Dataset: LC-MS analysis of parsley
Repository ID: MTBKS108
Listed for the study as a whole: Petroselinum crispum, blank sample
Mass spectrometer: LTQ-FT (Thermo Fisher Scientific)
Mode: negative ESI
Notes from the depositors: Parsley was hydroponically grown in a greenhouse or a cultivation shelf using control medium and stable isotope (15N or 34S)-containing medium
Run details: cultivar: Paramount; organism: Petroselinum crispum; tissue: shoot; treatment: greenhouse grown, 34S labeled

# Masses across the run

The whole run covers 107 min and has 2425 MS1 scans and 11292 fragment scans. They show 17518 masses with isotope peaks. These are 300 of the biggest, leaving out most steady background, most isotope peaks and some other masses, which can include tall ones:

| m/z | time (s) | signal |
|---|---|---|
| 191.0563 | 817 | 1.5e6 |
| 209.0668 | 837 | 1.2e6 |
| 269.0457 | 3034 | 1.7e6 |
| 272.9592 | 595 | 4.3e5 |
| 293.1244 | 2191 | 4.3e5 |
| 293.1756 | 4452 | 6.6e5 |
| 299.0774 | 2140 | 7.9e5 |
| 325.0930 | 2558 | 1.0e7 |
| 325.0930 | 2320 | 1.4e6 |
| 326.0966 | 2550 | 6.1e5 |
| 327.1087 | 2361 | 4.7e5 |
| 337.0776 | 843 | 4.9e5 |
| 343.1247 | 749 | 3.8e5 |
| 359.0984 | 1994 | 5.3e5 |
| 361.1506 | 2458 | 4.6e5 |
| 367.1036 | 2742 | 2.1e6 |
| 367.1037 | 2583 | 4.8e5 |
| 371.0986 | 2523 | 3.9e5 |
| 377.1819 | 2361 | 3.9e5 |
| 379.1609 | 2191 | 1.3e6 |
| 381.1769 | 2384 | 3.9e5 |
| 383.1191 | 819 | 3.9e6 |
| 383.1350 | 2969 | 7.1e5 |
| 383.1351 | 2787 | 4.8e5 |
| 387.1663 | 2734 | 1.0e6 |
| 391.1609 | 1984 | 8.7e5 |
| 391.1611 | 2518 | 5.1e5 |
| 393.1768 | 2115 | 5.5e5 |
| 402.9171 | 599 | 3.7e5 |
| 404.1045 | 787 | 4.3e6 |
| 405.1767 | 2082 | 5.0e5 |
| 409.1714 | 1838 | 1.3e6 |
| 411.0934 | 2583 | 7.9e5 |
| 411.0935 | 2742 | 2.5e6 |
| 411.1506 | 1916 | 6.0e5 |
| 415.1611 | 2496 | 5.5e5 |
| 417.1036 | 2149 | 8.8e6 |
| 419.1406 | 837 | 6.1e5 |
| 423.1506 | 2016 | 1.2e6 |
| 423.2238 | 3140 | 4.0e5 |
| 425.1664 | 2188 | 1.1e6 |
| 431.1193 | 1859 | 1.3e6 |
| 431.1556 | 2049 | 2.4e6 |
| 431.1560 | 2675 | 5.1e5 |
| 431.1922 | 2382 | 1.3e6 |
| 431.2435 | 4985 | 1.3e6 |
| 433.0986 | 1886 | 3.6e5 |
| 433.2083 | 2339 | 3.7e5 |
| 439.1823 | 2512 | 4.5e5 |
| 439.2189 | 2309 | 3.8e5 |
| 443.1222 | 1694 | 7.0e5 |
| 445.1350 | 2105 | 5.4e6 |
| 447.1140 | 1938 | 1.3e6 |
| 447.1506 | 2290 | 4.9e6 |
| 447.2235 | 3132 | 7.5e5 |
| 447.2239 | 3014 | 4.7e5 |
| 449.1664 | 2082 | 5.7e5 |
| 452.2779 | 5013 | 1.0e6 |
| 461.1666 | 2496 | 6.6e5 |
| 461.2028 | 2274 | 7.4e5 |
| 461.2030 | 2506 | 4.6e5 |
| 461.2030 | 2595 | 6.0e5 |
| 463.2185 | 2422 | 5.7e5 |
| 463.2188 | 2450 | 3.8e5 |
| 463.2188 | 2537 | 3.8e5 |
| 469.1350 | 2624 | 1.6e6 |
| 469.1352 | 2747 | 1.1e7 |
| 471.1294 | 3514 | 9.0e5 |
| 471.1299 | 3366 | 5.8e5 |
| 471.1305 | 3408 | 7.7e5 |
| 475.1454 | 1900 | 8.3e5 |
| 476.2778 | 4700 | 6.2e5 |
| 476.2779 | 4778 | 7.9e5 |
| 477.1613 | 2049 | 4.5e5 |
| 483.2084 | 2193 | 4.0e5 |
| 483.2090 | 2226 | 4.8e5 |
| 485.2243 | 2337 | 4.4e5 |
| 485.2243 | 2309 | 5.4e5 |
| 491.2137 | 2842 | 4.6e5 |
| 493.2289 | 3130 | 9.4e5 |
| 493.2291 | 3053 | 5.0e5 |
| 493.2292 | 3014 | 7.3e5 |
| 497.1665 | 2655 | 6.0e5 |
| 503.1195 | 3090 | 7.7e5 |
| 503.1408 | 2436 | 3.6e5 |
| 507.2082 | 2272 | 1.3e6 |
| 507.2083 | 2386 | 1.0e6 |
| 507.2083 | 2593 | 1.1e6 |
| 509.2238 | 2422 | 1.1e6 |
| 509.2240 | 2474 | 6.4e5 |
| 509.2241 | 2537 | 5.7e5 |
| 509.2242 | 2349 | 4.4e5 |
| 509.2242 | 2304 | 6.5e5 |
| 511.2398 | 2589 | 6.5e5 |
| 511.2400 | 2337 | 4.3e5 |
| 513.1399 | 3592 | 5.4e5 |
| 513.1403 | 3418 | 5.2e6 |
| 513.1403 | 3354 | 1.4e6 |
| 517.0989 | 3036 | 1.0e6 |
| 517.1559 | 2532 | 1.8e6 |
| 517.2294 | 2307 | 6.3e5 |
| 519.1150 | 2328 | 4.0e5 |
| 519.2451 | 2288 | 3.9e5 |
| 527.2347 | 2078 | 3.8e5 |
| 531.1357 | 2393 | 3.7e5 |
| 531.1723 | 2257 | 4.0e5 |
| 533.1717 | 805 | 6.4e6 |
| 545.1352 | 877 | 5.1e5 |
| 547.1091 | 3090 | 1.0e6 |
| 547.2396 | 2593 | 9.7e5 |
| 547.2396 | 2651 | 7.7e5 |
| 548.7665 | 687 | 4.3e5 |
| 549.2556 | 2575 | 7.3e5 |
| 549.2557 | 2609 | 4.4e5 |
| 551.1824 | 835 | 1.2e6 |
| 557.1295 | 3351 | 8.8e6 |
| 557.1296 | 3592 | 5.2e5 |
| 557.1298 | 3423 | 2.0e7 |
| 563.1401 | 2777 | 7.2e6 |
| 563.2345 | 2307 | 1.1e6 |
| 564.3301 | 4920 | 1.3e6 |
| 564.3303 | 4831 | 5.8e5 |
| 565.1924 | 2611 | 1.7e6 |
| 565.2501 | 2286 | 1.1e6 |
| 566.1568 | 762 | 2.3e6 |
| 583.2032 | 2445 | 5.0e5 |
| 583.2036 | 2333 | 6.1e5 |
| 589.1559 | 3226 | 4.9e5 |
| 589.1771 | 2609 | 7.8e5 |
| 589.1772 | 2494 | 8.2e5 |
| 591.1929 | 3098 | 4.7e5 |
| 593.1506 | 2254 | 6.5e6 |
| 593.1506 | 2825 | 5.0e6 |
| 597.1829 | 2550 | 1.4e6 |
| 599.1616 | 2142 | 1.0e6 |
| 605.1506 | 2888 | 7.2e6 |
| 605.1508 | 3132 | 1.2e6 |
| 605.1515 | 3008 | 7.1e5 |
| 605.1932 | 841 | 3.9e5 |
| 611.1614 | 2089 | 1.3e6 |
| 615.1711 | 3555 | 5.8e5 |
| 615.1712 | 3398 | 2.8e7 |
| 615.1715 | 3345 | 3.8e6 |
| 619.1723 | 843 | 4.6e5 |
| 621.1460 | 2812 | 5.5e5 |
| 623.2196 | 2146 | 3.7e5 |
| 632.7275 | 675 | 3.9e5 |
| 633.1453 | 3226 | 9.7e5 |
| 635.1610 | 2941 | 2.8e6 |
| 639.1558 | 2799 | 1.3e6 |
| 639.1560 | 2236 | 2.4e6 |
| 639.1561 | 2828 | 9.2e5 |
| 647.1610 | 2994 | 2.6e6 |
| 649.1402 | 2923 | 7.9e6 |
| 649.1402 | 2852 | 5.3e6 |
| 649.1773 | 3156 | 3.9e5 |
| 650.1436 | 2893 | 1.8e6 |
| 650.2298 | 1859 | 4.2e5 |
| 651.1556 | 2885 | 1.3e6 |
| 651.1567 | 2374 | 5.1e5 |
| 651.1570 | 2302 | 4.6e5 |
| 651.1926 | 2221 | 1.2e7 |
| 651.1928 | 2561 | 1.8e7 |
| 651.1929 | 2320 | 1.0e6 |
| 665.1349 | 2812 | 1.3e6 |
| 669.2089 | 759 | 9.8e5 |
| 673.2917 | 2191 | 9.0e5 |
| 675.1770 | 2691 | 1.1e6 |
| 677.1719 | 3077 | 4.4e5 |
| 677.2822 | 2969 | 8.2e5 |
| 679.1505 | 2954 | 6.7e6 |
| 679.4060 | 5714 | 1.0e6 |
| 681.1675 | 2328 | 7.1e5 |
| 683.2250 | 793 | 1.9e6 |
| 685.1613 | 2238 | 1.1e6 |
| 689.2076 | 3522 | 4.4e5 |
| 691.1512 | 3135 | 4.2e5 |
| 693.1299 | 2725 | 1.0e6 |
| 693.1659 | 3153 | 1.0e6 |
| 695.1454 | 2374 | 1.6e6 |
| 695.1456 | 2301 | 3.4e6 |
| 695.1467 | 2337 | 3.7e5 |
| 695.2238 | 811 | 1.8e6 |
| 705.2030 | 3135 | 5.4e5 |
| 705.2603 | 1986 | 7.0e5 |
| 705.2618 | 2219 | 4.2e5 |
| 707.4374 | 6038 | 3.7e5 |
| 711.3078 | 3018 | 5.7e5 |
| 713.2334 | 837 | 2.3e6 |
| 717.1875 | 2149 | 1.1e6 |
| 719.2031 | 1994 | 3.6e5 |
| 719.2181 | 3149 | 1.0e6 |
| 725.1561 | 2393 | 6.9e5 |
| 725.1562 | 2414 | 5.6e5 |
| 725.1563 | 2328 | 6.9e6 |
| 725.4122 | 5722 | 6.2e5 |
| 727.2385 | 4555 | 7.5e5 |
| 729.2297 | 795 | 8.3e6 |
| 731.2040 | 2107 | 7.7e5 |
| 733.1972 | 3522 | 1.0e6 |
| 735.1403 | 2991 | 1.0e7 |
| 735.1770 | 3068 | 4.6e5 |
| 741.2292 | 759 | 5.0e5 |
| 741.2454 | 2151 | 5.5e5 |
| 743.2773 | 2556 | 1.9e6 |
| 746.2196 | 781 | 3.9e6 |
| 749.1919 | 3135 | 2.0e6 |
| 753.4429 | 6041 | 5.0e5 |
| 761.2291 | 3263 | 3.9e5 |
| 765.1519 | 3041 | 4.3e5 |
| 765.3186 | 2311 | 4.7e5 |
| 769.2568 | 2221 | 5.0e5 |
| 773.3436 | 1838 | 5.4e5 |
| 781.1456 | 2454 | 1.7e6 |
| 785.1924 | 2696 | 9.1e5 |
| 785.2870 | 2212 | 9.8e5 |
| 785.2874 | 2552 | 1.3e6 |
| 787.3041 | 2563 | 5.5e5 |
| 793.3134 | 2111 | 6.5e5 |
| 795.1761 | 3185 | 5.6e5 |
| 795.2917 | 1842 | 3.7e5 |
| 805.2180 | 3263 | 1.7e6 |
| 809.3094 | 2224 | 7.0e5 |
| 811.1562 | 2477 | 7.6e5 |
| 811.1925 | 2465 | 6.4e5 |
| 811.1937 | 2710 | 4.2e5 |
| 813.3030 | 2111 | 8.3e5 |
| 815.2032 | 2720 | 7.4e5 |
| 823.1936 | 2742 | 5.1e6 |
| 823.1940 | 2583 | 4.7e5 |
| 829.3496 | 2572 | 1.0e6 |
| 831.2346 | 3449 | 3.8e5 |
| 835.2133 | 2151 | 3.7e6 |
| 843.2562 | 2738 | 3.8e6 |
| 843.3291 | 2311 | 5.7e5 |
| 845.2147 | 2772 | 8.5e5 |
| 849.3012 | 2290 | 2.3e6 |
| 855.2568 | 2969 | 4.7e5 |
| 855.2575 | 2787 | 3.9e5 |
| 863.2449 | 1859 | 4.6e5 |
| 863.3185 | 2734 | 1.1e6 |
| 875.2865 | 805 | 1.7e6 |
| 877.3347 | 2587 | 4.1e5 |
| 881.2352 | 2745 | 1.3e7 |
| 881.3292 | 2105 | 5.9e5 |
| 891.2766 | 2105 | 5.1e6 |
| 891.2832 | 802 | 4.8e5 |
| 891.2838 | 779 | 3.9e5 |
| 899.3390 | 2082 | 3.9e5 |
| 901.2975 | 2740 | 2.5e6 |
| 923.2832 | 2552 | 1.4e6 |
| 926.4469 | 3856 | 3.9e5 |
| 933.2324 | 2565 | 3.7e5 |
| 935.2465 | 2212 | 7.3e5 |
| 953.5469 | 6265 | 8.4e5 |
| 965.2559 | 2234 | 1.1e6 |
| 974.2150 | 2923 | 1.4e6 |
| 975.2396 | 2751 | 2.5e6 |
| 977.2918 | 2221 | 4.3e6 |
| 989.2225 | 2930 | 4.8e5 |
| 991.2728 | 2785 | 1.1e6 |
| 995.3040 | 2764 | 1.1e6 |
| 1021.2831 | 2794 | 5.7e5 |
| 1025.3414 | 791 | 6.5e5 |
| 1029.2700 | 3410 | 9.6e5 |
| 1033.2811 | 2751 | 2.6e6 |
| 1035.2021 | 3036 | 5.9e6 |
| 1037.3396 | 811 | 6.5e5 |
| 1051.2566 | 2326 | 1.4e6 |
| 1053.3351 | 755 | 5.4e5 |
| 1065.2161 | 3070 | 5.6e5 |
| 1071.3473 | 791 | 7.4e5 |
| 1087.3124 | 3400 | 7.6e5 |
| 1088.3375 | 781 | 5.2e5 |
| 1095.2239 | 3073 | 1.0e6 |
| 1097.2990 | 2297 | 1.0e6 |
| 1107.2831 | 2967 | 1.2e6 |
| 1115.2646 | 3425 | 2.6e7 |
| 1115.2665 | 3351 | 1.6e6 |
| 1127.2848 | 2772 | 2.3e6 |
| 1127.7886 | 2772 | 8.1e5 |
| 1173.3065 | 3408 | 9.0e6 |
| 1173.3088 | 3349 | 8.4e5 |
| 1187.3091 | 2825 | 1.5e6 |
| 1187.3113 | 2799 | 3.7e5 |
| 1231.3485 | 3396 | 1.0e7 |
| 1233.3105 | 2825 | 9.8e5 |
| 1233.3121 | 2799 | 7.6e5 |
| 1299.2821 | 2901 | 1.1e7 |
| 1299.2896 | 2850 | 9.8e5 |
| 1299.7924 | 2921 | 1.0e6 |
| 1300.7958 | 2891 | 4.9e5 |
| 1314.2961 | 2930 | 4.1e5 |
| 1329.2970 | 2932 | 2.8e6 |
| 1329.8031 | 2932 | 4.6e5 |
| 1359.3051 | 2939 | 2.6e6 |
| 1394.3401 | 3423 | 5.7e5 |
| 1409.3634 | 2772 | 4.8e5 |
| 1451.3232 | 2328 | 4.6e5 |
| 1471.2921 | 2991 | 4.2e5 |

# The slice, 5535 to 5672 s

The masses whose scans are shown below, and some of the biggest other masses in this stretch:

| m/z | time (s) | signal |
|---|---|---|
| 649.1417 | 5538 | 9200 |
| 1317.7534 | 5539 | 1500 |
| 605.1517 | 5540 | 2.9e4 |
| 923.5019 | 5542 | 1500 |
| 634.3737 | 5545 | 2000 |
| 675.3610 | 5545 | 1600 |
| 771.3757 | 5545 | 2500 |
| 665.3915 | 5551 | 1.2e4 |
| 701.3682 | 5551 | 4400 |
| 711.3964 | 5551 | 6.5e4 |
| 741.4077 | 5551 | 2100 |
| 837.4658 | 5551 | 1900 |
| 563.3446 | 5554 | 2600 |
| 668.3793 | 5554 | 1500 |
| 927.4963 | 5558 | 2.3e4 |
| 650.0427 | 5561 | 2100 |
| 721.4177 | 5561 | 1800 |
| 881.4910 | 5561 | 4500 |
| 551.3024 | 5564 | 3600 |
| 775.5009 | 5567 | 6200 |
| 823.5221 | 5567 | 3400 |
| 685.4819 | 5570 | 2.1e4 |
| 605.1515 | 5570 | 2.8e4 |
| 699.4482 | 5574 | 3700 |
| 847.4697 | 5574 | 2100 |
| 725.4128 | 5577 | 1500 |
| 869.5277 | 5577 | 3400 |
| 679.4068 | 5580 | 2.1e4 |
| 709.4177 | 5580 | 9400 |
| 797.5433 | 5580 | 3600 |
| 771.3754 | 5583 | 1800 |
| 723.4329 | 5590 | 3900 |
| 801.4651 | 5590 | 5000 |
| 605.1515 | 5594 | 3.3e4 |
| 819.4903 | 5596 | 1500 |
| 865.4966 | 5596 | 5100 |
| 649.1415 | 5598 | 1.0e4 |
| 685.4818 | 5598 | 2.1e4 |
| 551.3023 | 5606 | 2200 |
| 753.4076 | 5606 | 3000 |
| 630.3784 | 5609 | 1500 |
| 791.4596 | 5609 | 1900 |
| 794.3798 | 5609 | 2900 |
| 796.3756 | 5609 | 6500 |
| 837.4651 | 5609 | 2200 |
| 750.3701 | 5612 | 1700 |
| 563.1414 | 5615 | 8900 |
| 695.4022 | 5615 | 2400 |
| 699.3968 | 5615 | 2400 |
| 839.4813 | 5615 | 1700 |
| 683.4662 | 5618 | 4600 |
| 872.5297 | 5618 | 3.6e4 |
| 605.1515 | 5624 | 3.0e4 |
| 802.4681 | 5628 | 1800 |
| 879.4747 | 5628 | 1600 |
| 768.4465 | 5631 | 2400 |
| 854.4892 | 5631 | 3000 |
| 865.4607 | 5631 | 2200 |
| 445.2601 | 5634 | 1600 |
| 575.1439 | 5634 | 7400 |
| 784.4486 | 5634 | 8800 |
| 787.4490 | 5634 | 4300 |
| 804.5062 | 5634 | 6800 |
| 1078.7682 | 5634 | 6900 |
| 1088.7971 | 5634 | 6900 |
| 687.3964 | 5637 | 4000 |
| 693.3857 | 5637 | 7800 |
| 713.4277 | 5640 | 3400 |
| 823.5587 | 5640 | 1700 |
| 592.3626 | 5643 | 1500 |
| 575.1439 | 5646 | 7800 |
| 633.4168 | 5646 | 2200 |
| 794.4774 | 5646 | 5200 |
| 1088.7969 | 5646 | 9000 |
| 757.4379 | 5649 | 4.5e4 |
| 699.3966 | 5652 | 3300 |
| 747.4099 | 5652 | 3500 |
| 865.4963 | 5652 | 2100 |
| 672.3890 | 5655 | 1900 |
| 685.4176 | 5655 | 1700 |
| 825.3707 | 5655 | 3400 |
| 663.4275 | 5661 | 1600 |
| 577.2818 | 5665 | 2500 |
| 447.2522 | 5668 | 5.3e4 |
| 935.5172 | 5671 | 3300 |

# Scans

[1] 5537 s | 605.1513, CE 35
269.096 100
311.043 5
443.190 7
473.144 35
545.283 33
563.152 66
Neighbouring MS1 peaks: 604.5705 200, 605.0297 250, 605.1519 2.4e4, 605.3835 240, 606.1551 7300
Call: Ion formula C28H29O15-; adduct and structure open. A better scan would help confirm this.

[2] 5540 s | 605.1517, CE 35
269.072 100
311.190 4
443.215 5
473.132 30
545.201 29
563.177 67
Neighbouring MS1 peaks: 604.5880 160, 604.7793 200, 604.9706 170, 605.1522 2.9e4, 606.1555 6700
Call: Tentative composition C28H29O15-. Some main peaks are unassigned, so the spectrum may be mixed.

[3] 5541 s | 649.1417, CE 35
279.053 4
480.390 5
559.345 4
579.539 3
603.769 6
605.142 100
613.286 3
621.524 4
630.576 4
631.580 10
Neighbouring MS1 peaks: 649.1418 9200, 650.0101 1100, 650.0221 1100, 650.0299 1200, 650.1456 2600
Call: Formula candidates: C30H25N4O13- 0.09.

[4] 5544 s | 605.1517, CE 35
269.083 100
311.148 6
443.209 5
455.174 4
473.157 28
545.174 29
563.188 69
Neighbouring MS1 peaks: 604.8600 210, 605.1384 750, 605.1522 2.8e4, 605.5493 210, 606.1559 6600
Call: Ion formula C28H29O15-; adduct and structure open. A better scan would help confirm this. Some main peaks are unassigned, so the spectrum may be mixed.

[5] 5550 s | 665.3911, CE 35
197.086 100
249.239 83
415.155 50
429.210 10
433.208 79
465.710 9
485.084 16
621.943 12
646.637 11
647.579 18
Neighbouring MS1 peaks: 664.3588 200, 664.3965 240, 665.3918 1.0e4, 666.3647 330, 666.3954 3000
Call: Tentative composition C36H57O11-. Some main peaks are unassigned, so the spectrum may be mixed.

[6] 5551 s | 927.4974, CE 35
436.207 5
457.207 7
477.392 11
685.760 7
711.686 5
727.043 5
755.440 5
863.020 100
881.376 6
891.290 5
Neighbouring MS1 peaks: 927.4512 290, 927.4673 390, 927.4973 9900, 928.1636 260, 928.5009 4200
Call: Tentative composition C47H75O18-. A better scan would help confirm this. Some main peaks are unassigned, so the spectrum may be mixed.

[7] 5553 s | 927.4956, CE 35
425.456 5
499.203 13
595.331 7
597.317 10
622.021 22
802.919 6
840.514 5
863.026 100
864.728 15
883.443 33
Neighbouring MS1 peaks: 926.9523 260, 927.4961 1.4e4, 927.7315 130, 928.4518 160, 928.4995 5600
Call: Tentative composition C47H75O18-. A better scan would help confirm this. Some main peaks are unassigned, so the spectrum may be mixed.

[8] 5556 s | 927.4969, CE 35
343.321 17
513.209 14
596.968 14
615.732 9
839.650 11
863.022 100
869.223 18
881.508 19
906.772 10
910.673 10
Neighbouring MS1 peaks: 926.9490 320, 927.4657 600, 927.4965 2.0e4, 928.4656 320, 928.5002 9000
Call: Tentative composition C47H75O18-. A better scan would help confirm this. Some main peaks are unassigned, so the spectrum may be mixed.

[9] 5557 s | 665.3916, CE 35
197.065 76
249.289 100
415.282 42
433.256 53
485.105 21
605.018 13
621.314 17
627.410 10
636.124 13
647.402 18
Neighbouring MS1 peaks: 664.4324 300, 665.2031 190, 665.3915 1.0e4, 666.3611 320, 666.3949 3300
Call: Tentative composition C36H57O11-. This ion alone may not settle the call. Some main peaks are unassigned, so the spectrum may be mixed.

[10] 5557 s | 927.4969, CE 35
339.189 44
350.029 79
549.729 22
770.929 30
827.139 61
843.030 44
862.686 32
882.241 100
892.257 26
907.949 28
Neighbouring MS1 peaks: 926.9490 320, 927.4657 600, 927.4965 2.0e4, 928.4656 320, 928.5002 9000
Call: Tentative composition C47H75O18-. A better scan would help confirm this. Some main peaks are unassigned, so the spectrum may be mixed.

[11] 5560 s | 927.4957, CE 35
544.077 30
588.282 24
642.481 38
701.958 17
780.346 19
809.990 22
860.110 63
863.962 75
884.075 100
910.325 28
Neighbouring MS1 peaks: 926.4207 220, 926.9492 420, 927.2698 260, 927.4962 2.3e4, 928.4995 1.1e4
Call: Tentative composition C47H75O18-. A better scan would help confirm this. Some main peaks are unassigned, so the spectrum may be mixed.

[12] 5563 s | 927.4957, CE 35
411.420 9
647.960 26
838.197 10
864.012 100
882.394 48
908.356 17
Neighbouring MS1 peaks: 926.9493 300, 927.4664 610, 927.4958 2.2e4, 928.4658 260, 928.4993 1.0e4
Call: Tentative composition C47H75O18-. A better scan would help confirm this. Some main peaks are unassigned, so the spectrum may be mixed.

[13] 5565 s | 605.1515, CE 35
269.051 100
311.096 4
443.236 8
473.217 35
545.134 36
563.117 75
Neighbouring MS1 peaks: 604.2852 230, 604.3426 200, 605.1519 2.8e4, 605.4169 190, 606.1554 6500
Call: Ion formula C28H29O15-; adduct and structure open. A better scan would help confirm this.

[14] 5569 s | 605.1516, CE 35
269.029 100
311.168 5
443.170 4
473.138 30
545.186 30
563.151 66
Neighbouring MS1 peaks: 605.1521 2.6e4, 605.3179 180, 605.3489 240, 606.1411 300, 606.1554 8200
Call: Ion formula C28H29O15-; adduct and structure open. A better scan would help confirm this. Some main peaks are unassigned, so the spectrum may be mixed.

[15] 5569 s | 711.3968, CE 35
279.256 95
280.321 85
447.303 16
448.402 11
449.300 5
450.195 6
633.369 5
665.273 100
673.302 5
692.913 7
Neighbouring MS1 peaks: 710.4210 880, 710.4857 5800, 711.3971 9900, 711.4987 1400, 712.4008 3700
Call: This mass peaks at the same time as that of scan 5, and together they fit one molecule, C36H58O11, as [M-H]- there and [M+HCOO]- here. That would make the ion C37H59O13-.

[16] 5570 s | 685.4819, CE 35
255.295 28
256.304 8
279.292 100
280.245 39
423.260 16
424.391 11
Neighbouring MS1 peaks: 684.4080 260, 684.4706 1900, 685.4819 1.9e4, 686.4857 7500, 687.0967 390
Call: Tentative composition C38H70O8P-. A better scan would help confirm this. Some main peaks are unassigned, so the spectrum may be mixed.

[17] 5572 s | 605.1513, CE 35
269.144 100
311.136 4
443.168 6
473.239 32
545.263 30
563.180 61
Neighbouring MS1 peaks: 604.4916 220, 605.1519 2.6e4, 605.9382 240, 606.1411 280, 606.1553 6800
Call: Ion formula C28H29O15-; adduct and structure open. A better scan would help confirm this. Some main peaks are unassigned, so the spectrum may be mixed.

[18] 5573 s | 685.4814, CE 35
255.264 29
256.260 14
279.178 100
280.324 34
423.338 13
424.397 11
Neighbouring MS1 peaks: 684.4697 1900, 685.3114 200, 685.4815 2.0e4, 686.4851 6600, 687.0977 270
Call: Tentative composition C38H70O8P-. A better scan would help confirm this.

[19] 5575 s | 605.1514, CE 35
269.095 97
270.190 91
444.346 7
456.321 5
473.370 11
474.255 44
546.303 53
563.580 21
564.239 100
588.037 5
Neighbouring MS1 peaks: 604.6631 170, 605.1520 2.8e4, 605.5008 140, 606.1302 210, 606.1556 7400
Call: Ion formula C28H29O15-; adduct and structure open. A better scan would help confirm this. Some main peaks are unassigned, so the spectrum may be mixed.

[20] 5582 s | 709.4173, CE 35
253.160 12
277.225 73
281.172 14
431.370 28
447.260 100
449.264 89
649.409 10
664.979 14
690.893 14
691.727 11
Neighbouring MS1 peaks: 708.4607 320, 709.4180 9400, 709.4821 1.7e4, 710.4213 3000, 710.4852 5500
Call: Formula candidates: C39H57N4O8- 0.09. The spectrum may be mixed.

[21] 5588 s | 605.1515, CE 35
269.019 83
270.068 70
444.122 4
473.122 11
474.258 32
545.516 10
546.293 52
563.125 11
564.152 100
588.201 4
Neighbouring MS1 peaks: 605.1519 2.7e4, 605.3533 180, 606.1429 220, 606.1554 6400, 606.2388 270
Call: Ion formula C28H29O15-; adduct and structure open. A better scan would help confirm this.

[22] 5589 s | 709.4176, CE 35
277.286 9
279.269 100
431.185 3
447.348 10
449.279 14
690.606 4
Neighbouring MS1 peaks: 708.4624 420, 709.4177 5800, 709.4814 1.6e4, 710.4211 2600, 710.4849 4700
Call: Formula candidates: C39H57N4O8- 0.08. The spectrum may be mixed.

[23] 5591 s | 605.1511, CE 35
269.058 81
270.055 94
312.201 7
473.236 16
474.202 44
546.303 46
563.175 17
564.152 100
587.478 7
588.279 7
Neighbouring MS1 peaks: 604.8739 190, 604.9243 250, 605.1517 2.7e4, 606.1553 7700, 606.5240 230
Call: Ion formula C28H29O15-; adduct and structure open. A better scan would help confirm this. Some main peaks are unassigned, so the spectrum may be mixed.

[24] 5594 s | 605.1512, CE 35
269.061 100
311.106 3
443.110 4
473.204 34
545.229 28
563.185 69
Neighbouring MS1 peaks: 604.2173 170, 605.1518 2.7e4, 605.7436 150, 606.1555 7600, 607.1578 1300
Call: Ion formula C28H29O15-; adduct and structure open. A better scan would help confirm this. Some main peaks are unassigned, so the spectrum may be mixed.

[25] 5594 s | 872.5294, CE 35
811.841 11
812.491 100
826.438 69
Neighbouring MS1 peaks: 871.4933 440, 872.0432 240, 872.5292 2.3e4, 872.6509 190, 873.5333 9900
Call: Ion formula C45H79NO13P-; adduct and structure open. A better scan would help confirm this.

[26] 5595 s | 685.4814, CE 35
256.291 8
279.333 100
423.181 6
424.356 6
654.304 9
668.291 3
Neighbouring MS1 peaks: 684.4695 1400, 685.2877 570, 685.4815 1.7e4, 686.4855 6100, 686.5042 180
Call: Tentative composition C38H70O8P-. A better scan would help confirm this. Some main peaks are unassigned, so the spectrum may be mixed.

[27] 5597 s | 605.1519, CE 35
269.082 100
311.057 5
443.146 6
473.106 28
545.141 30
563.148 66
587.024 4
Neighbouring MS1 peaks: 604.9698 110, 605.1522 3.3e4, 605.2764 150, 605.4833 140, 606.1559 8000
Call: Ion formula C28H29O15-; adduct and structure open. A better scan would help confirm this.

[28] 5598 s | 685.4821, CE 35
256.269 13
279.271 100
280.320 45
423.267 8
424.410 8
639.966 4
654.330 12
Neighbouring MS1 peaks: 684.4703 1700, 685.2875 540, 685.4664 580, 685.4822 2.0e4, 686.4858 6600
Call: Tentative composition C38H70O8P-. A better scan would help confirm this.

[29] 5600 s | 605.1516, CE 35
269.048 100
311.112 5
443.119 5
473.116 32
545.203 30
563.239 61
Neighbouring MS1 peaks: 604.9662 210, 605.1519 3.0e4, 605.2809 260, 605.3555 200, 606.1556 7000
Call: Tentative composition C28H29O15-. Some main peaks are unassigned, so the spectrum may be mixed.

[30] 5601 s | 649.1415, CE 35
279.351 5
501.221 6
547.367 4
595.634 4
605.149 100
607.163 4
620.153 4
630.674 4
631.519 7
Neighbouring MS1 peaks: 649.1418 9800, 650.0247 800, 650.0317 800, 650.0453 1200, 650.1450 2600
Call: Formula candidates: C29H29O17- 0.37.

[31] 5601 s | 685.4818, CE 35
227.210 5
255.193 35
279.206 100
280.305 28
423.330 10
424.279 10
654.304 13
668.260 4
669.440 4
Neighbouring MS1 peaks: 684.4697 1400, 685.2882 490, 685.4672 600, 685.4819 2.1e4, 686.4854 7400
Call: Tentative composition C38H70O8P-. A better scan would help confirm this. Some main peaks are unassigned, so the spectrum may be mixed.

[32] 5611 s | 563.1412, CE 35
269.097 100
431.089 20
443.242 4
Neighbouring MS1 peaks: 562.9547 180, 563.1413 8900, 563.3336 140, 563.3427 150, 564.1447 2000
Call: Ion formula C26H27O14-; adduct and structure open. A better scan would help confirm this. (p = 0.97).
Fragment ions: m/z 269.097 C20H13O-
Possible structures for C26H28O14 [M-H]- (probability): Apiin, O=c1cc(-c2ccc(O)cc2)oc2cc(OC3OC(CO)C(O)C(O)C3OC3OCC(O)(CO)C3O)cc(O)c12, p=0.05; O=c1cc(-c2ccc(O)cc2)oc2cc(OC3OC(CO)C(OC4OCC(O)(CO)C4O)C(O)C3O)cc(O)c12, p=0.03; O=c1cc(-c2ccc(O)cc2)oc2cc(OC3OC(CO)C(O)C(O)C3OC3OCC(O)C(O)C3O)cc(O)c12, p=0.03; none of these, p=0.89

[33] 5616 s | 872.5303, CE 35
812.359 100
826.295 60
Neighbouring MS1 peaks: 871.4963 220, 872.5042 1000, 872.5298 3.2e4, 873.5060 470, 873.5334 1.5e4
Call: Ion formula C45H79NO13P-; adduct and structure open. A better scan would help confirm this. Some main peaks are unassigned, so the spectrum may be mixed.

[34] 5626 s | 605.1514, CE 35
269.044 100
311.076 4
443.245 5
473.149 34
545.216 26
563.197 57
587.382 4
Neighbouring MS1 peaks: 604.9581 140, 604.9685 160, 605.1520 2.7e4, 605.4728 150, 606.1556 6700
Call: Ion formula C28H29O15-; adduct and structure open. A better scan would help confirm this.

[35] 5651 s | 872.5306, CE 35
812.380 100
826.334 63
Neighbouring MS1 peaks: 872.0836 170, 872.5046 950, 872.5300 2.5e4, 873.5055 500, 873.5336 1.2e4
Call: Tentative composition C45H79NO13P-. A better scan would help confirm this. Some main peaks are unassigned, so the spectrum may be mixed.

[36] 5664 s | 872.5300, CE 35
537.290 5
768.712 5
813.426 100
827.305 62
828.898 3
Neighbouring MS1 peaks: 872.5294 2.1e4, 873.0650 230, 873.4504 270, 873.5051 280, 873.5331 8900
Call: Tentative composition C45H79NO13P-. A better scan would help confirm this. Some main peaks are unassigned, so the spectrum may be mixed.

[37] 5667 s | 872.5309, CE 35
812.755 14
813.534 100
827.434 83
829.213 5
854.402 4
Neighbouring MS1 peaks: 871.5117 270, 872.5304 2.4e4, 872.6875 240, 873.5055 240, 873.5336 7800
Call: Tentative composition C45H79NO13P-. A better scan would help confirm this.

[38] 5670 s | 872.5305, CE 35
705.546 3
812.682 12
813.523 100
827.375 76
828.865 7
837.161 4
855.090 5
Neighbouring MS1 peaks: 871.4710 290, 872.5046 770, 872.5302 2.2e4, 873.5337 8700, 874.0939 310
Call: Tentative composition C45H79NO13P-. A better scan would help confirm this.

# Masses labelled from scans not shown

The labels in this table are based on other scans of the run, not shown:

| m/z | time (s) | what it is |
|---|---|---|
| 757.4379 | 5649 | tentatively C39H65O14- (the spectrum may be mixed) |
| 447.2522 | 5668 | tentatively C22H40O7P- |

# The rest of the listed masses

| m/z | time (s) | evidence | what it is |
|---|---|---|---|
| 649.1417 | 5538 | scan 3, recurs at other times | unassigned (perhaps background, or a peak's tail) |
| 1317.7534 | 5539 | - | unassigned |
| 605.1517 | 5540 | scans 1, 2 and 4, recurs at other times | probably C28H29O15- (perhaps background, or a peak's tail) |
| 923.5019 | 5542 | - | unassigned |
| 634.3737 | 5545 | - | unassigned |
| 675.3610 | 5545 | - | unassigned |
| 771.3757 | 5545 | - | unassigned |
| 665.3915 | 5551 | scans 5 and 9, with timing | probably [M-H]- of the molecule that gives 711.3964 (tentatively C36H58O11) |
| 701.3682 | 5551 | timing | probably [M+Cl]- of the molecule that gives 711.3964 (tentatively C36H58O11) |
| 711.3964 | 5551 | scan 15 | tentatively C37H59O13- (the spectrum may be mixed), which with 665.3915 and 701.3682 fits [M+HCOO]- of C36H58O11 |
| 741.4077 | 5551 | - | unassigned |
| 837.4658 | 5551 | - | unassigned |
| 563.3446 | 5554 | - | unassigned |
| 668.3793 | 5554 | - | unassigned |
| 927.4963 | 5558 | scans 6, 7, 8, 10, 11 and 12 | tentatively C47H75O18- (the spectrum may be mixed) |
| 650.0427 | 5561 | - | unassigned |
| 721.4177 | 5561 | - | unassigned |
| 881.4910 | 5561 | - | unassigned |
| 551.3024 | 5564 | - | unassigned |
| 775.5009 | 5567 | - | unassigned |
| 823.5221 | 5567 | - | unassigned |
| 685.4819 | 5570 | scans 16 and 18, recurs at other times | tentatively C38H70O8P- (the spectrum may be mixed) (perhaps background, or a peak's tail) |
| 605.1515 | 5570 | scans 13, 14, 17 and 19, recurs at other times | probably C28H29O15- (perhaps background, or a peak's tail) |
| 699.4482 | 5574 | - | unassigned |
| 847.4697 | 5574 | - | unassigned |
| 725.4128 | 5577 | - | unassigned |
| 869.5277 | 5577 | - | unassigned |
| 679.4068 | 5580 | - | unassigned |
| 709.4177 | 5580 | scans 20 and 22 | unassigned |
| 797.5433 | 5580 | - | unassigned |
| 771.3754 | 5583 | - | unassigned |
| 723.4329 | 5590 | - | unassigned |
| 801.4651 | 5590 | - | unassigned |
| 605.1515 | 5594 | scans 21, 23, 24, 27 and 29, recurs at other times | probably C28H29O15- (perhaps background, or a peak's tail) |
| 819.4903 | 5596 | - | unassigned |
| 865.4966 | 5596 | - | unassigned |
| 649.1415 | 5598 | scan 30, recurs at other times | unassigned (perhaps background, or a peak's tail) |
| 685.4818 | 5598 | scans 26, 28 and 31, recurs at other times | tentatively C38H70O8P- (the spectrum may be mixed) (perhaps background, or a peak's tail) |
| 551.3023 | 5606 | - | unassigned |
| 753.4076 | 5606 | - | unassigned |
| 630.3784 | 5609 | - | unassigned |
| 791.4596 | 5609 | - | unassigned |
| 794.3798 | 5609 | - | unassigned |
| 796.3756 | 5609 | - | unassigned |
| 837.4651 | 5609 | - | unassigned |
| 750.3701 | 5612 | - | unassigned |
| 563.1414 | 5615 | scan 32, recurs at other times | probably C26H27O14- (perhaps background, or a peak's tail) |
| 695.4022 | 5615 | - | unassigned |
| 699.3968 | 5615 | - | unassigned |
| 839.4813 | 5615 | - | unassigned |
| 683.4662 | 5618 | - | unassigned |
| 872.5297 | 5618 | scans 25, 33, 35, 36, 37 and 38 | probably C45H79NO13P- |
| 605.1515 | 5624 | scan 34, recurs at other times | probably C28H29O15- (perhaps background, or a peak's tail) |
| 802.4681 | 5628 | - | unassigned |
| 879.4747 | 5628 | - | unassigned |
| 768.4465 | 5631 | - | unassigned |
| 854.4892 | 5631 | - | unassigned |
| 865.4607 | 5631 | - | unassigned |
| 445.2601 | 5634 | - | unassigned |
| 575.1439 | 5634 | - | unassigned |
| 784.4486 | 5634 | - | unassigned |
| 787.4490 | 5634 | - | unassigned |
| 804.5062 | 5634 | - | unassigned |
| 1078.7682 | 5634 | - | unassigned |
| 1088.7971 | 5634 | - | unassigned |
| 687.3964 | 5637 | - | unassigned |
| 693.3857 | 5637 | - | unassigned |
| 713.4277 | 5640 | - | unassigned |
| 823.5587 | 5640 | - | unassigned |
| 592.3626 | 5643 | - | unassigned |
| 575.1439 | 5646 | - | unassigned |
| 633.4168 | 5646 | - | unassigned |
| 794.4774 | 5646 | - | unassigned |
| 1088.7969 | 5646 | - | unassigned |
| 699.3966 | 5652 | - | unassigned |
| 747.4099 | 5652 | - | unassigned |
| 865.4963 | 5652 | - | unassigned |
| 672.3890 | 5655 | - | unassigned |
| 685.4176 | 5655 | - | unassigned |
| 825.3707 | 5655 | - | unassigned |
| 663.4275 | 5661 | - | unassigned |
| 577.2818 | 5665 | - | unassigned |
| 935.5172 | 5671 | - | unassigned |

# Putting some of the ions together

- At 5551 s, 3 masses probably come from one molecule, C36H58O11: 711.3964 [M+HCOO]-, 665.3915 [M-H]- and 701.3682 [M+Cl]-.